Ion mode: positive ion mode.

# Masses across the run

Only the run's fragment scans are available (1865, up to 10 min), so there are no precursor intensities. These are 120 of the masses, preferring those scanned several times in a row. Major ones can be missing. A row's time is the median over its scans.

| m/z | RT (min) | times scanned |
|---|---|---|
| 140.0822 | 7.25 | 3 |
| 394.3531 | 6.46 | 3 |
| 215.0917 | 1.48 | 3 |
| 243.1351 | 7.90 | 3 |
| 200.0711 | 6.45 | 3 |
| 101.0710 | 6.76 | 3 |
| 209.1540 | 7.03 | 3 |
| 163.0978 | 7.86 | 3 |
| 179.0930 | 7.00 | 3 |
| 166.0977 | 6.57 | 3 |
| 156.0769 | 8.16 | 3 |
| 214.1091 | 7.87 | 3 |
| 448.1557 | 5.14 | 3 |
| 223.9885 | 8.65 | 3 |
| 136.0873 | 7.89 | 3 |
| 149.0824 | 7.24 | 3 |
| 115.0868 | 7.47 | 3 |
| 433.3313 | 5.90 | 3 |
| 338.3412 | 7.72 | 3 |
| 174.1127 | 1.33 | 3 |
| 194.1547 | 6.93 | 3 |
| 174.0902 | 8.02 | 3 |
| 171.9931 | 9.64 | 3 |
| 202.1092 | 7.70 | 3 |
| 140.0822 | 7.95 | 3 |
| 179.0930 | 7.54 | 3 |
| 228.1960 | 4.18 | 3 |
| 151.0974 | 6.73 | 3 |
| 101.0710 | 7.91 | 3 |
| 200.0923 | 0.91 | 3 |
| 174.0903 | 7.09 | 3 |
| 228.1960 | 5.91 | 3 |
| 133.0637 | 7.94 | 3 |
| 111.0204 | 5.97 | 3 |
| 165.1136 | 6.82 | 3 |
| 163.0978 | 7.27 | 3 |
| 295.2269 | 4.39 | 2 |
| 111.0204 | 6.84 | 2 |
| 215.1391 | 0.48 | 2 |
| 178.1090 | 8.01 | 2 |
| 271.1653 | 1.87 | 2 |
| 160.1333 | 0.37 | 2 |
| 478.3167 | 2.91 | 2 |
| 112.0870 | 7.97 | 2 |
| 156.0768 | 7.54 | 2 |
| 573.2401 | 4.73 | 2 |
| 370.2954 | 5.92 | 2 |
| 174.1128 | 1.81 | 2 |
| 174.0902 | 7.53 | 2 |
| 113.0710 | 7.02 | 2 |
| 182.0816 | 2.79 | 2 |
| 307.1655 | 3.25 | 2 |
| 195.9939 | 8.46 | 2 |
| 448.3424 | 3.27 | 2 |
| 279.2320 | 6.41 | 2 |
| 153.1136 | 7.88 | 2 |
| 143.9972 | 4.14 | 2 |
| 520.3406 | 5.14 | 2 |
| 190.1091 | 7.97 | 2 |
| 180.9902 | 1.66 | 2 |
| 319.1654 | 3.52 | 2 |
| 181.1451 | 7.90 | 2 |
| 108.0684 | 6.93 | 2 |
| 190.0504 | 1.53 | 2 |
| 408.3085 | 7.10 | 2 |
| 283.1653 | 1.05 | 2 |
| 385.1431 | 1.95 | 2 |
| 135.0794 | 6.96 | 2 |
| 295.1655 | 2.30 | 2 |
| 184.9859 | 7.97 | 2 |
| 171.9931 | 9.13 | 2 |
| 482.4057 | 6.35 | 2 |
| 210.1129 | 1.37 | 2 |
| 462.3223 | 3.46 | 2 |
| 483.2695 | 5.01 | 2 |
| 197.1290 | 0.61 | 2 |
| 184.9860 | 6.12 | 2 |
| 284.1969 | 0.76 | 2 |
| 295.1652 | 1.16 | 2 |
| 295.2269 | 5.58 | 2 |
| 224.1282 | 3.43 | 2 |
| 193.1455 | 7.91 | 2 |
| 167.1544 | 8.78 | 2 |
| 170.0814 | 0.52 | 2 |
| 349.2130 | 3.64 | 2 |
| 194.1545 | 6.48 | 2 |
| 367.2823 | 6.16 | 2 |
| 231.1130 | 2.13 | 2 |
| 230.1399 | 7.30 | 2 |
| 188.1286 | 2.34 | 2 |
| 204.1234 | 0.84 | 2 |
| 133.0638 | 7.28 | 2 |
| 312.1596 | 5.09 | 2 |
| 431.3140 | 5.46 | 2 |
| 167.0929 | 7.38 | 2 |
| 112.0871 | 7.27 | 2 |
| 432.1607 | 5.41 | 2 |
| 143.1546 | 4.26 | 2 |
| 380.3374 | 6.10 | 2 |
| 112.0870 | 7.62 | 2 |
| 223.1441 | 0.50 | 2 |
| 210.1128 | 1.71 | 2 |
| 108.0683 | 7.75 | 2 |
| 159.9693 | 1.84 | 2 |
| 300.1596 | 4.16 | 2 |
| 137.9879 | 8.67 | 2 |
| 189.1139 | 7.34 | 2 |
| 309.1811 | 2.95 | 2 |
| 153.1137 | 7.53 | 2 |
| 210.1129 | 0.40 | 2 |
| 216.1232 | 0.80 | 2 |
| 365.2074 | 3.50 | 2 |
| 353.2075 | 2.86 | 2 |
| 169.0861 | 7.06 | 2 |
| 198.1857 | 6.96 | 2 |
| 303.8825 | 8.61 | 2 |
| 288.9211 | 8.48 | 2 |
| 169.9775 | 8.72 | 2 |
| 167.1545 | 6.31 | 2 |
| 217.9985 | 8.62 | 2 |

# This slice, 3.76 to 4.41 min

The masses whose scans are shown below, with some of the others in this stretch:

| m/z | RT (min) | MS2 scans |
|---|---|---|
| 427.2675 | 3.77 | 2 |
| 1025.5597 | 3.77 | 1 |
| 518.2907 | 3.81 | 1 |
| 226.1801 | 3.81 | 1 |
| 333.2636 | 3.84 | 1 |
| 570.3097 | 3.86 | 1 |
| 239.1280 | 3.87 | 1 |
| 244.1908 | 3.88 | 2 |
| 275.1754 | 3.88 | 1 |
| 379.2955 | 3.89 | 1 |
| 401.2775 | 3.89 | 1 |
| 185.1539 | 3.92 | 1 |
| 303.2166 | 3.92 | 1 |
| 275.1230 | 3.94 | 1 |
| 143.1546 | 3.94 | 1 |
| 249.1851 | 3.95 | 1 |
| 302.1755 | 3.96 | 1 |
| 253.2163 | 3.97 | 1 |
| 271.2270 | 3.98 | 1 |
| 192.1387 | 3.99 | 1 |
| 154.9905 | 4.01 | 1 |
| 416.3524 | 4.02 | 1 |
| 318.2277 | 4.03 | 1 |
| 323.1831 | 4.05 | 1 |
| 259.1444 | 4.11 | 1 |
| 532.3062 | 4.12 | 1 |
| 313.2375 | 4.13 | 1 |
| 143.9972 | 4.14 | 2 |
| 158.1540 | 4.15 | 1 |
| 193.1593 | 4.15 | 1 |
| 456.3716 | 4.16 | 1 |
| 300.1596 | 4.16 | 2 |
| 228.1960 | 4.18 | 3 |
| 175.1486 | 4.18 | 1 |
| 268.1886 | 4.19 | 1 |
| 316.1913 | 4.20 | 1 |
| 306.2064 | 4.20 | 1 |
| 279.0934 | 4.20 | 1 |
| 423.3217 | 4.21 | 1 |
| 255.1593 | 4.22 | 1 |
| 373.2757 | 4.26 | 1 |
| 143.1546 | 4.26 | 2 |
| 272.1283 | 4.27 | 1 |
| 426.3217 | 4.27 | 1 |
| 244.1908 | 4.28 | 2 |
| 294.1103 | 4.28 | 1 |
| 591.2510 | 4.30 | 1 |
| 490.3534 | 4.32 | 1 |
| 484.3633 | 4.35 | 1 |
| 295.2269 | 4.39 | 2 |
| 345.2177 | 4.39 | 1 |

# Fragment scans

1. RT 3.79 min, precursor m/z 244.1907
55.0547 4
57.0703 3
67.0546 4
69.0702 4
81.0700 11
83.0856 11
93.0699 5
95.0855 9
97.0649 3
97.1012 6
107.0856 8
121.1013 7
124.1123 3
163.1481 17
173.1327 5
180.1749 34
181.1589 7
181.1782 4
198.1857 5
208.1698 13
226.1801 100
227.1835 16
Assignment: Ion C13H26NO3+, likely [M+H]+ of C13H25NO3; structure open.
Peak assignments:
226.1801 C13H24NO2+ (loss of H2O)
208.1698 C13H22NO+ (loss of 2 H2O)
198.1857 C12H24NO+ (loss of CH2O2)
181.1589 C12H21O+ (loss of CH5NO2)
180.1749 C12H22N+ (loss of CH2O2 + H2O)
173.1327 C13H17+
163.1481 C12H19+
121.1013 C9H13+
107.0856 C8H11+
97.1012 C7H13+
95.0855 C7H11+
93.0699 C7H9+
83.0856 C6H11+
81.0700 C6H9+
69.0702 C5H9+
67.0546 C5H7+
Possible structures for C13H25NO3 [M+H]+ (probability):
13-amino-13-oxotridecanoic acid, NC(=O)CCCCCCCCCCCC(=O)O (in silico): 0.21
other: 0.79

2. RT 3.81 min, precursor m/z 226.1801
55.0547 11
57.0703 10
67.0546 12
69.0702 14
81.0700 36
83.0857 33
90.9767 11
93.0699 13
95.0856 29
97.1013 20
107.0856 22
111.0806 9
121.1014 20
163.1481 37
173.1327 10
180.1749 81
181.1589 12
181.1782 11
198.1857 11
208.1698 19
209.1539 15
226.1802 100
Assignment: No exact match. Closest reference: FA 13:1;O2 ([M+H-H2O]+ 227.1642), shifted by -0.9840 (+HN -O). That gives C13H24NO2+. Likely change: O replaced by NH (such as acid to amide). The scaffold is a hypothesis.
Peak assignments:
226.1802 precursor
181.1589 C12H21O+ (loss of CH3NO)
180.1749 C12H22N+ (loss of CH2O2)
163.1481 C12H19+ (loss of CH5NO2)
121.1014 C9H13+
111.0806 C7H11O+
107.0856 C8H11+
97.1013 C7H13+
95.0856 C7H11+
93.0699 C7H9+
83.0857 C6H11+
81.0700 C6H9+
69.0702 C5H9+
67.0546 C5H7+
57.0703 C4H9+
55.0547 C4H7+

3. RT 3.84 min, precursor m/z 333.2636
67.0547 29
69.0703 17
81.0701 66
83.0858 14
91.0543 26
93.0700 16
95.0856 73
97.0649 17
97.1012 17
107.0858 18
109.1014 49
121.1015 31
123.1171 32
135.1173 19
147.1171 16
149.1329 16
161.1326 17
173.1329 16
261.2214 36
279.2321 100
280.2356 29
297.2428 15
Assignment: Level 3: related to the [M+H]+ ion of 13,14-dihydro Prostaglandin F1-alpha, CCCCCC(O)CCC1C(O)CC(O)C1CCCCCCC(=O)O, with -C2H2 (-26.0157 Da). Formula C18H36O5, [M+H]+. The scaffold is a hypothesis.
Peak assignments:
297.2428 C18H33O3+ (loss of 2 H2O)
279.2321 C18H31O2+ (loss of 3 H2O)
261.2214 C18H29O+
173.1329 C13H17+
161.1326 C12H17+
149.1329 C11H17+
147.1171 C11H15+
135.1173 C10H15+
123.1171 C9H15+
121.1015 C9H13+
109.1014 C8H13+
107.0858 C8H11+
97.1012 C7H13+
95.0856 C7H11+
93.0700 C7H9+
91.0543 C7H7+
83.0858 C6H11+
81.0701 C6H9+
69.0703 C5H9+
67.0547 C5H7+

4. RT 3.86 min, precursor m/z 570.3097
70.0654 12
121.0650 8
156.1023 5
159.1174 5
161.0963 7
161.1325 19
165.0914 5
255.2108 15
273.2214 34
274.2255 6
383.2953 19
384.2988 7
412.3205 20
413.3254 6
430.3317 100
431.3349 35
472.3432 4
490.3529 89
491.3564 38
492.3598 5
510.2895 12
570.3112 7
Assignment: Ion C29H48NO8S+, likely [M+H]+ of C29H47NO8S; structure open. Likely class: Steroids and steroid derivatives.
Peak assignments:
570.3112 precursor
510.2895 C27H44NO6S+ (loss of C2H4O2)
490.3529 C29H48NO5+ (loss of SO3)
472.3432 C29H46NO4+ (loss of H2O4S)
430.3317 C27H44NO3+
412.3205 C27H42NO2+
383.2953 C26H39O2+
273.2214 C19H29O+
255.2108 C19H27+
165.0914 C10H13O2+
161.1325 C12H17+
161.0963 C11H13O+
159.1174 C12H15+
156.1023 C8H14NO2+
121.0650 C8H9O+
70.0654 C4H8N+

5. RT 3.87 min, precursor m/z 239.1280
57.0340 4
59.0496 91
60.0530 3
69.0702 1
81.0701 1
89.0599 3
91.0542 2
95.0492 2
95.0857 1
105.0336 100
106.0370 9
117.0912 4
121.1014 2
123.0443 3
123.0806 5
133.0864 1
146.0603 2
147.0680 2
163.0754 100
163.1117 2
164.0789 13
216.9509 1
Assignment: Ion C13H19O4+, likely [M+H]+ of C13H18O4; structure open.
Peak assignments:
163.0754 C10H11O2+ (loss of C3H8O2)
123.0806 C8H11O+
105.0336 C7H5O+
59.0496 C3H7O+
Possible structures for C13H18O4 [M+H]+ (probability):
2-[2-(2-methoxyethoxy)ethoxy]-1-phenylethanone, COCCOCCOCC(=O)c1ccccc1: 0.14
1-(2-hydroxypropoxy)propan-2-yl benzoate, CC(O)COCC(C)OC(=O)c1ccccc1: 0.09
other: 0.77

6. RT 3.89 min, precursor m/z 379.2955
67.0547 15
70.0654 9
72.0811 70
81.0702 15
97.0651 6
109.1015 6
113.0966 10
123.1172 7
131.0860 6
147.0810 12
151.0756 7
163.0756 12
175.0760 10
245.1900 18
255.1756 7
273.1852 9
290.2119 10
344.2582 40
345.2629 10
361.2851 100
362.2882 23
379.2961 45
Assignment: Ion C22H39N2O3+, likely [M+H]+ of C22H38N2O3; structure open.
Peak assignments:
379.2961 precursor
361.2851 C22H37N2O2+ (loss of H2O)
344.2582 C22H34NO2+ (loss of H2O + NH3)
290.2119 C18H28NO2+ (loss of C4H11NO)
245.1900 C17H25O+
175.0760 C11H11O2+
163.0756 C10H11O2+
151.0756 C9H11O2+
147.0810 C10H11O+
131.0860 C10H11+
123.1172 C9H15+
113.0966 C7H13O+
109.1015 C8H13+
97.0651 C6H9O+
81.0702 C6H9+
72.0811 C4H10N+
70.0654 C4H8N+
67.0547 C5H7+

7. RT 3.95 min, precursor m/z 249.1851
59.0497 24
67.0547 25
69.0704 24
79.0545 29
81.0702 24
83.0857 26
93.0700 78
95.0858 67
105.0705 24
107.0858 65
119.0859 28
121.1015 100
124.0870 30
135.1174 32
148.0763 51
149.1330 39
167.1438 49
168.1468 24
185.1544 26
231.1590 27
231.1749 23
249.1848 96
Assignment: Composition C16H25O2+; not identified further.
Peak assignments:
249.1848 precursor
231.1749 C16H23O+ (loss of H2O)
185.1544 C11H21O2+ (loss of C5H4)
167.1438 C11H19O+ (loss of C5H6O)
149.1330 C11H17+
135.1174 C10H15+
121.1015 C9H13+
119.0859 C9H11+
107.0858 C8H11+
105.0705 C8H9+
95.0858 C7H11+
93.0700 C7H9+
83.0857 C6H11+
81.0702 C6H9+
79.0545 C6H7+
69.0704 C5H9+
67.0547 C5H7+
59.0497 C3H7O+

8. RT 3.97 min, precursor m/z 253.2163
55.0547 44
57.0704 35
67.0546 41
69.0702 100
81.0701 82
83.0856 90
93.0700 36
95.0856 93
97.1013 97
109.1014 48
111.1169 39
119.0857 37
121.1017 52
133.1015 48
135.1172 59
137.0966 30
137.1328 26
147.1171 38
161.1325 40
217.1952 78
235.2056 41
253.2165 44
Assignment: Composition C16H29O2+; not identified further.
Peak assignments:
253.2165 precursor
235.2056 C16H27O+ (loss of H2O)
217.1952 C16H25+ (loss of 2 H2O)
137.1328 C10H17+
137.0966 C9H13O+
135.1172 C10H15+
133.1015 C10H13+
121.1017 C9H13+
119.0857 C9H11+
111.1169 C8H15+
109.1014 C8H13+
97.1013 C7H13+
95.0856 C7H11+
93.0700 C7H9+
83.0856 C6H11+
81.0701 C6H9+
69.0702 C5H9+
67.0546 C5H7+
57.0704 C4H9+
55.0547 C4H7+

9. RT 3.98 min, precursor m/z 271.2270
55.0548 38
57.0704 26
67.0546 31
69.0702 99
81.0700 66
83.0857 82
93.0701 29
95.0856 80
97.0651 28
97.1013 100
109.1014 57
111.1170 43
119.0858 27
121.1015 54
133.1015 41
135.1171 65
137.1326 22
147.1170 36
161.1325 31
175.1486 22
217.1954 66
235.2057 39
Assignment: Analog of 16-hydroxypalmitic acid (O=C(O)CCCCCCCCCCCCCCCO); mass difference -2.0157, -H2. Ion C16H31O3+, neutral C16H30O3. Suggests two fewer hydrogens (one more ring or double bond). The link is tentative.
Peak assignments:
235.2057 C16H27O+ (loss of 2 H2O)
217.1954 C16H25+ (loss of 3 H2O)
175.1486 C13H19+
147.1170 C11H15+
137.1326 C10H17+
135.1171 C10H15+
133.1015 C10H13+
121.1015 C9H13+
119.0858 C9H11+
111.1170 C8H15+
109.1014 C8H13+
97.1013 C7H13+
97.0651 C6H9O+
95.0856 C7H11+
93.0701 C7H9+
83.0857 C6H11+
81.0700 C6H9+
69.0702 C5H9+
67.0546 C5H7+
57.0704 C4H9+
55.0548 C4H7+

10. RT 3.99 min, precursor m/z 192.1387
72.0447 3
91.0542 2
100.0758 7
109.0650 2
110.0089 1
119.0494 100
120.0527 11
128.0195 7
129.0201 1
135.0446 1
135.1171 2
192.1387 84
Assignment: Composition C12H18NO+; not identified further.
Peak assignments:
192.1387 precursor
119.0494 C8H7O+ (loss of C4H11N)
100.0758 C5H10NO+ (loss of C7H8)

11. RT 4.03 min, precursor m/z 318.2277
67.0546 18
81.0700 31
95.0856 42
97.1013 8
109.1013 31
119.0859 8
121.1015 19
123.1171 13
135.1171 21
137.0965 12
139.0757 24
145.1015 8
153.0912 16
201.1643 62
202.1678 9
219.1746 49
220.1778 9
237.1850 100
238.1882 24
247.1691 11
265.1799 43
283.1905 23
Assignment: Ion C16H32NO5+, likely [M+NH4]+ of C16H28O5; structure open.
Peak assignments:
283.1905 C16H27O4+ (loss of H2O + NH3)
265.1799 C16H25O3+ (loss of 2 H2O + NH3)
247.1691 C16H23O2+
237.1850 C15H25O2+
219.1746 C15H23O+
201.1643 C15H21+
153.0912 C9H13O2+
145.1015 C11H13+
139.0757 C8H11O2+
137.0965 C9H13O+
135.1171 C10H15+
123.1171 C9H15+
121.1015 C9H13+
119.0859 C9H11+
109.1013 C8H13+
97.1013 C7H13+
95.0856 C7H11+
81.0700 C6H9+
67.0546 C5H7+

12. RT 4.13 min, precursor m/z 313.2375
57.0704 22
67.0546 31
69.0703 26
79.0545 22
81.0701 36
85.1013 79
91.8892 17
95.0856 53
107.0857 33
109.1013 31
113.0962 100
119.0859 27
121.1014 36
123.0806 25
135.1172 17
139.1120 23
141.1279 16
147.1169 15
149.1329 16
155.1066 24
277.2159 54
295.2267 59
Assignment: Composition C18H33O4+; not identified further.
Peak assignments:
295.2267 C18H31O3+ (loss of H2O)
277.2159 C18H29O2+ (loss of 2 H2O)
155.1066 C9H15O2+
149.1329 C11H17+
147.1169 C11H15+
141.1279 C9H17O+
139.1120 C9H15O+
135.1172 C10H15+
123.0806 C8H11O+
121.1014 C9H13+
119.0859 C9H11+
113.0962 C7H13O+
109.1013 C8H13+
107.0857 C8H11+
95.0856 C7H11+
85.1013 C6H13+
81.0701 C6H9+
79.0545 C6H7+
69.0703 C5H9+
67.0546 C5H7+
57.0704 C4H9+

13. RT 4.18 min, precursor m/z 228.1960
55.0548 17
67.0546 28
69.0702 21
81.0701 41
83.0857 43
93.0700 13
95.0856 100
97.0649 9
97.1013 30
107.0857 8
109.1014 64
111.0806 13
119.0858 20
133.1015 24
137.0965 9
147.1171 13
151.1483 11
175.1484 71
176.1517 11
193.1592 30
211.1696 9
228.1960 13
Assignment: Composition C13H26NO2+; not identified further.
Peak assignments:
228.1960 precursor
211.1696 C13H23O2+ (loss of NH3)
193.1592 C13H21O+ (loss of H2O + NH3)
175.1484 C13H19+ (loss of 2 H2O + NH3)
151.1483 C11H19+ (loss of C2H7NO2)
147.1171 C11H15+
133.1015 C10H13+
119.0858 C9H11+
111.0806 C7H11O+
109.1014 C8H13+
107.0857 C8H11+
97.1013 C7H13+
97.0649 C6H9O+
95.0856 C7H11+
93.0700 C7H9+
83.0857 C6H11+
81.0701 C6H9+
69.0702 C5H9+
67.0546 C5H7+
55.0548 C4H7+

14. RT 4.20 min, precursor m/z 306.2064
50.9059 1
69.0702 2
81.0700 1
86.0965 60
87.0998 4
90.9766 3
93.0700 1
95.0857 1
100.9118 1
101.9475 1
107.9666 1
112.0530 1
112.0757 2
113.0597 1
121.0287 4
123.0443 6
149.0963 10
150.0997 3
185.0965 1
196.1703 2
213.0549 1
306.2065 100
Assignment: Ion C18H28NO3+, likely [M+H]+ of C18H27NO3; structure open.
Peak assignments:
306.2065 precursor
149.0963 C10H13O+
123.0443 C7H7O2+
121.0287 C7H5O2+
86.0965 C5H12N+
Possible structures for C18H27NO3 [M+H]+ (probability):
O=C(CCCCCCc1ccc(O)c(O)c1)N1CCCCC1 (in silico): 0.23
other: 0.77

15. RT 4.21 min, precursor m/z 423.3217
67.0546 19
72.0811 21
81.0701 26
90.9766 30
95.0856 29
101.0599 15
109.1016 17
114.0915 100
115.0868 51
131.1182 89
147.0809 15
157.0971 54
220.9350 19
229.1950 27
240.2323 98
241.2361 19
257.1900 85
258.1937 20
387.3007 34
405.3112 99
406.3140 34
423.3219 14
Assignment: Ion C24H43N2O4+, likely [M+H]+ of C24H42N2O4; structure open.
Peak assignments:
423.3219 precursor
405.3112 C24H41N2O3+ (loss of H2O)
387.3007 C24H39N2O2+ (loss of 2 H2O)
240.2323 C15H30NO+
229.1950 C17H25+
157.0971 C7H13N2O2+
147.0809 C10H11O+
131.1182 C6H15N2O+
115.0868 C5H11N2O+
114.0915 C6H12NO+
109.1016 C8H13+
101.0599 C5H9O2+
95.0856 C7H11+
81.0701 C6H9+
72.0811 C4H10N+
67.0546 C5H7+

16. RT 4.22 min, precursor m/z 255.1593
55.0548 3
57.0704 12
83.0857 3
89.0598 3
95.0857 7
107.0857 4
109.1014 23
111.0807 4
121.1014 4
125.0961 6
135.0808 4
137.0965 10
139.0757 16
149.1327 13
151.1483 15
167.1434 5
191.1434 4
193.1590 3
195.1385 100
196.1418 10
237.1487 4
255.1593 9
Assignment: Composition C14H23O4+; not identified further.
Peak assignments:
255.1593 precursor
195.1385 C12H19O2+ (loss of C2H4O2)
191.1434 C13H19O+ (loss of CH2O2 + H2O)
167.1434 C11H19O+ (loss of C3H4O3)
151.1483 C11H19+
149.1327 C11H17+
139.0757 C8H11O2+
137.0965 C9H13O+
135.0808 C9H11O+
125.0961 C8H13O+
111.0807 C7H11O+
109.1014 C8H13+
107.0857 C8H11+
95.0857 C7H11+
57.0704 C4H9+

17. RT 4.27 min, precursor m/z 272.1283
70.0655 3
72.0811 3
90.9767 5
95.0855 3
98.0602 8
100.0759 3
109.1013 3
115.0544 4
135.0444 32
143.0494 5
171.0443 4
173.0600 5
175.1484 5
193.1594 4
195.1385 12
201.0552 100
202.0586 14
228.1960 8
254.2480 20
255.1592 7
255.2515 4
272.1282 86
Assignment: Composition C16H18NO3+; not identified further. Likely class: Benzodioxoles.
Peak assignments:
272.1282 precursor
201.0552 C12H9O3+ (loss of C4H9N)
173.0600 C11H9O2+ (loss of C5H9NO)
171.0443 C11H7O2+
143.0494 C10H7O+
135.0444 C8H7O2+
98.0602 C5H8NO+

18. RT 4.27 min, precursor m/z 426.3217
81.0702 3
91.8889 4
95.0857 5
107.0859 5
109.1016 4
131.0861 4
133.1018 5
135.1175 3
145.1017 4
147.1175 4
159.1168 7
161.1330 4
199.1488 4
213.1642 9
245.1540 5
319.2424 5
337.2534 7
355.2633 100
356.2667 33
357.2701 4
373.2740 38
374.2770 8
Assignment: [M+NH4]+, C24H40O5, C1CC(C(C)CCC(=O)O)C2(C)C(O)CC3C(C(O)CC4CC(O)CCC43C)C12, cholic acid [level 2].
Peak assignments:
373.2740 C24H37O3+ (loss of 2 H2O + NH3)
355.2633 C24H35O2+
337.2534 C24H33O+
213.1642 C16H21+
199.1488 C15H19+
161.1330 C12H17+
159.1168 C12H15+
147.1175 C11H15+
145.1017 C11H13+
135.1175 C10H15+
133.1018 C10H13+
131.0861 C10H11+
107.0859 C8H11+
95.0857 C7H11+
81.0702 C6H9+

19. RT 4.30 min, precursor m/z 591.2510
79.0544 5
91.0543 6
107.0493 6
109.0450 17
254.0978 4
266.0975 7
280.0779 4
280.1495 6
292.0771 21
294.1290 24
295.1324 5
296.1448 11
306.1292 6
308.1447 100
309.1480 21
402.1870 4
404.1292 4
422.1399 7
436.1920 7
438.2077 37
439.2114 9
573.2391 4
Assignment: Ion C33H36FN2O7+, likely [M+H]+ of C33H35FN2O7; structure open.
Peak assignments:
573.2391 C33H34FN2O6+ (loss of H2O)
422.1399 C24H21FNO5+
280.1495 C19H19FN+
109.0450 C7H6F+
107.0493 C7H7O+
91.0543 C7H7+
79.0544 C6H7+

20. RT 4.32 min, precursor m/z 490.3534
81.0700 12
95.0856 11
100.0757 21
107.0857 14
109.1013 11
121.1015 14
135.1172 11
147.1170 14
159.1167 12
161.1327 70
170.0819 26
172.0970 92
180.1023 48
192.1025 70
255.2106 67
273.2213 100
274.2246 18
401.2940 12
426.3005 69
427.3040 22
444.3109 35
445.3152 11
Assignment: Composition C29H48NO5+; not identified further.
Peak assignments:
444.3109 C27H42NO4+ (loss of C2H6O)
426.3005 C27H40NO3+
401.2940 C25H39NO3+•
273.2213 C19H29O+
255.2106 C19H27+
192.1025 C11H14NO2+
180.1023 C10H14NO2+
172.0970 C8H14NO3+
170.0819 C8H12NO3+
161.1327 C12H17+
159.1167 C12H15+
147.1170 C11H15+
135.1172 C10H15+
121.1015 C9H13+
109.1013 C8H13+
107.0857 C8H11+
100.0757 C5H10NO+
95.0856 C7H11+
81.0700 C6H9+

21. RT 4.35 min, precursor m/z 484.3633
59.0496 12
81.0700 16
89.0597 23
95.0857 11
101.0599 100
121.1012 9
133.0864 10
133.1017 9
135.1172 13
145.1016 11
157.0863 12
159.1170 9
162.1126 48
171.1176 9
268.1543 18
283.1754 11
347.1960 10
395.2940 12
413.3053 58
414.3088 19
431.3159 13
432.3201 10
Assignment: Composition C27H50NO6+; not identified further.
Peak assignments:
431.3159 C27H43O4+ (loss of 2 H2O + NH3)
413.3053 C27H41O3+
395.2940 C27H39O2+
268.1543 C14H22NO4+
171.1176 C13H15+
162.1126 C7H16NO3+
159.1170 C12H15+
157.0863 C8H13O3+
145.1016 C11H13+
135.1172 C10H15+
133.1017 C10H13+
121.1012 C9H13+
101.0599 C5H9O2+
95.0857 C7H11+
81.0700 C6H9+
59.0496 C3H7O+

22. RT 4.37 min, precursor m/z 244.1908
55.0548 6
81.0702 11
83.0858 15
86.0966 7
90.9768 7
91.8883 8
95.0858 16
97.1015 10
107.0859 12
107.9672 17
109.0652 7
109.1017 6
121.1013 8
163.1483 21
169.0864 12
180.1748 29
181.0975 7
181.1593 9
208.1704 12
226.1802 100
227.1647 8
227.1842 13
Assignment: Ion C13H26NO3+, likely [M+H]+ of C13H25NO3; structure open.
Peak assignments:
227.1647 C13H23O3+ (loss of NH3)
226.1802 C13H24NO2+ (loss of H2O)
208.1704 C13H22NO+ (loss of 2 H2O)
181.1593 C12H21O+ (loss of CH5NO2)
180.1748 C12H22N+ (loss of CH2O2 + H2O)
163.1483 C12H19+
121.1013 C9H13+
109.1017 C8H13+
109.0652 C7H9O+
107.0859 C8H11+
97.1015 C7H13+
95.0858 C7H11+
86.0966 C5H12N+
83.0858 C6H11+
81.0702 C6H9+
55.0548 C4H7+
Possible structures for C13H25NO3 [M+H]+ (probability):
13-amino-13-oxotridecanoic acid, NC(=O)CCCCCCCCCCCC(=O)O (in silico): 0.21
other: 0.79

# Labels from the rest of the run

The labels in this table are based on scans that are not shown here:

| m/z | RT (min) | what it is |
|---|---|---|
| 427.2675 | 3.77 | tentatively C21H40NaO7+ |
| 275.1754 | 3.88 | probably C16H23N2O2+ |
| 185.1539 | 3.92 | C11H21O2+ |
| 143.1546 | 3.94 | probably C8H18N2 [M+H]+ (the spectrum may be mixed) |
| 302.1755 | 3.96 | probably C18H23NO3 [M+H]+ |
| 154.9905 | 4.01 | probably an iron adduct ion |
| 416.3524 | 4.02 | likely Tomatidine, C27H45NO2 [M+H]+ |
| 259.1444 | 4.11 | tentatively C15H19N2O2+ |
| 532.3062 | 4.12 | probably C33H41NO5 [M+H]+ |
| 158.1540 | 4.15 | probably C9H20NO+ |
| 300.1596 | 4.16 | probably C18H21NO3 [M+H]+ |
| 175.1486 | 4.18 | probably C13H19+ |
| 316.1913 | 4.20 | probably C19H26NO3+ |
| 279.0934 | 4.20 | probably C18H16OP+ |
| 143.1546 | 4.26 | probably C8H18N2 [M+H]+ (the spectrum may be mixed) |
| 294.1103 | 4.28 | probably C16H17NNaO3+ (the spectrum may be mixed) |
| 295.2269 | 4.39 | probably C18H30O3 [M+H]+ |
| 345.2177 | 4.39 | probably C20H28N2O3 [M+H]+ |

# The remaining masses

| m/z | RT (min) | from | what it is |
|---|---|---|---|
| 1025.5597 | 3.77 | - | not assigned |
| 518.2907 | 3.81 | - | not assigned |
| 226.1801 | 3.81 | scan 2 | C13H24NO2+ |
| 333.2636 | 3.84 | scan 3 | probably C18H36O5 [M+H]+ |
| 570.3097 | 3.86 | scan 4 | probably C29H47NO8S [M+H]+ |
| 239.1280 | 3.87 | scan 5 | probably C13H18O4 [M+H]+ |
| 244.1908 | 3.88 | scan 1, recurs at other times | probably C13H25NO3 [M+H]+ (perhaps background, or a peak's tail) |
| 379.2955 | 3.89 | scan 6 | probably C22H38N2O3 [M+H]+ |
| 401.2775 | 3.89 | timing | probably [M+Na]+ of the molecule that gives 379.2955 (C22H38N2O3) |
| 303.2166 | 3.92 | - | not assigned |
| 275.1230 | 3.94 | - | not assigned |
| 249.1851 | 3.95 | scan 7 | C16H25O2+ |
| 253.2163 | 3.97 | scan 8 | C16H29O2+ |
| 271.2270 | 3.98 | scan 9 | C16H31O3+ |
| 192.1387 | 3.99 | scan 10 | C12H18NO+ |
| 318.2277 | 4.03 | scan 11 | probably C16H28O5 [M+NH4]+ |
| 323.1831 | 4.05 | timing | probably [M+Na]+ of the molecule that gives 318.2277 (C16H28O5) |
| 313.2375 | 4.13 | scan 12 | C18H33O4+ |
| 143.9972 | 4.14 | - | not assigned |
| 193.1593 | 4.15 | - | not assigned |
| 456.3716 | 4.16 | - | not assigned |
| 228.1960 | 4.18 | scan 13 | C13H26NO2+ |
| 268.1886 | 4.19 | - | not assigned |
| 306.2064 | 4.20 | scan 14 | probably C18H27NO3 [M+H]+ |
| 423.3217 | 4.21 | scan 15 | probably C24H42N2O4 [M+H]+ |
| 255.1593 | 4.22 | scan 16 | C14H23O4+ |
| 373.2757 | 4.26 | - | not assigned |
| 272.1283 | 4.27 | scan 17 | C16H18NO3+ |
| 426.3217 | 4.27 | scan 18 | putatively cholic acid, C24H40O5 [M+NH4]+ |
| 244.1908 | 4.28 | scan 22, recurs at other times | probably C13H25NO3 [M+H]+ (perhaps background, or a peak's tail) |
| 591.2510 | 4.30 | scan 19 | probably C33H35FN2O7 [M+H]+ |
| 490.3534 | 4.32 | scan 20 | C29H48NO5+ |
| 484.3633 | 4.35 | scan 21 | C27H50NO6+ |

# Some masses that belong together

- At 3.89 min, 2 masses probably come from one molecule, C22H38N2O3: 379.2955 [M+H]+ and 401.2775 [M+Na]+.
- At 4.03 min, 2 masses probably come from one molecule, C16H28O5: 318.2277 [M+NH4]+ and 323.1831 [M+Na]+.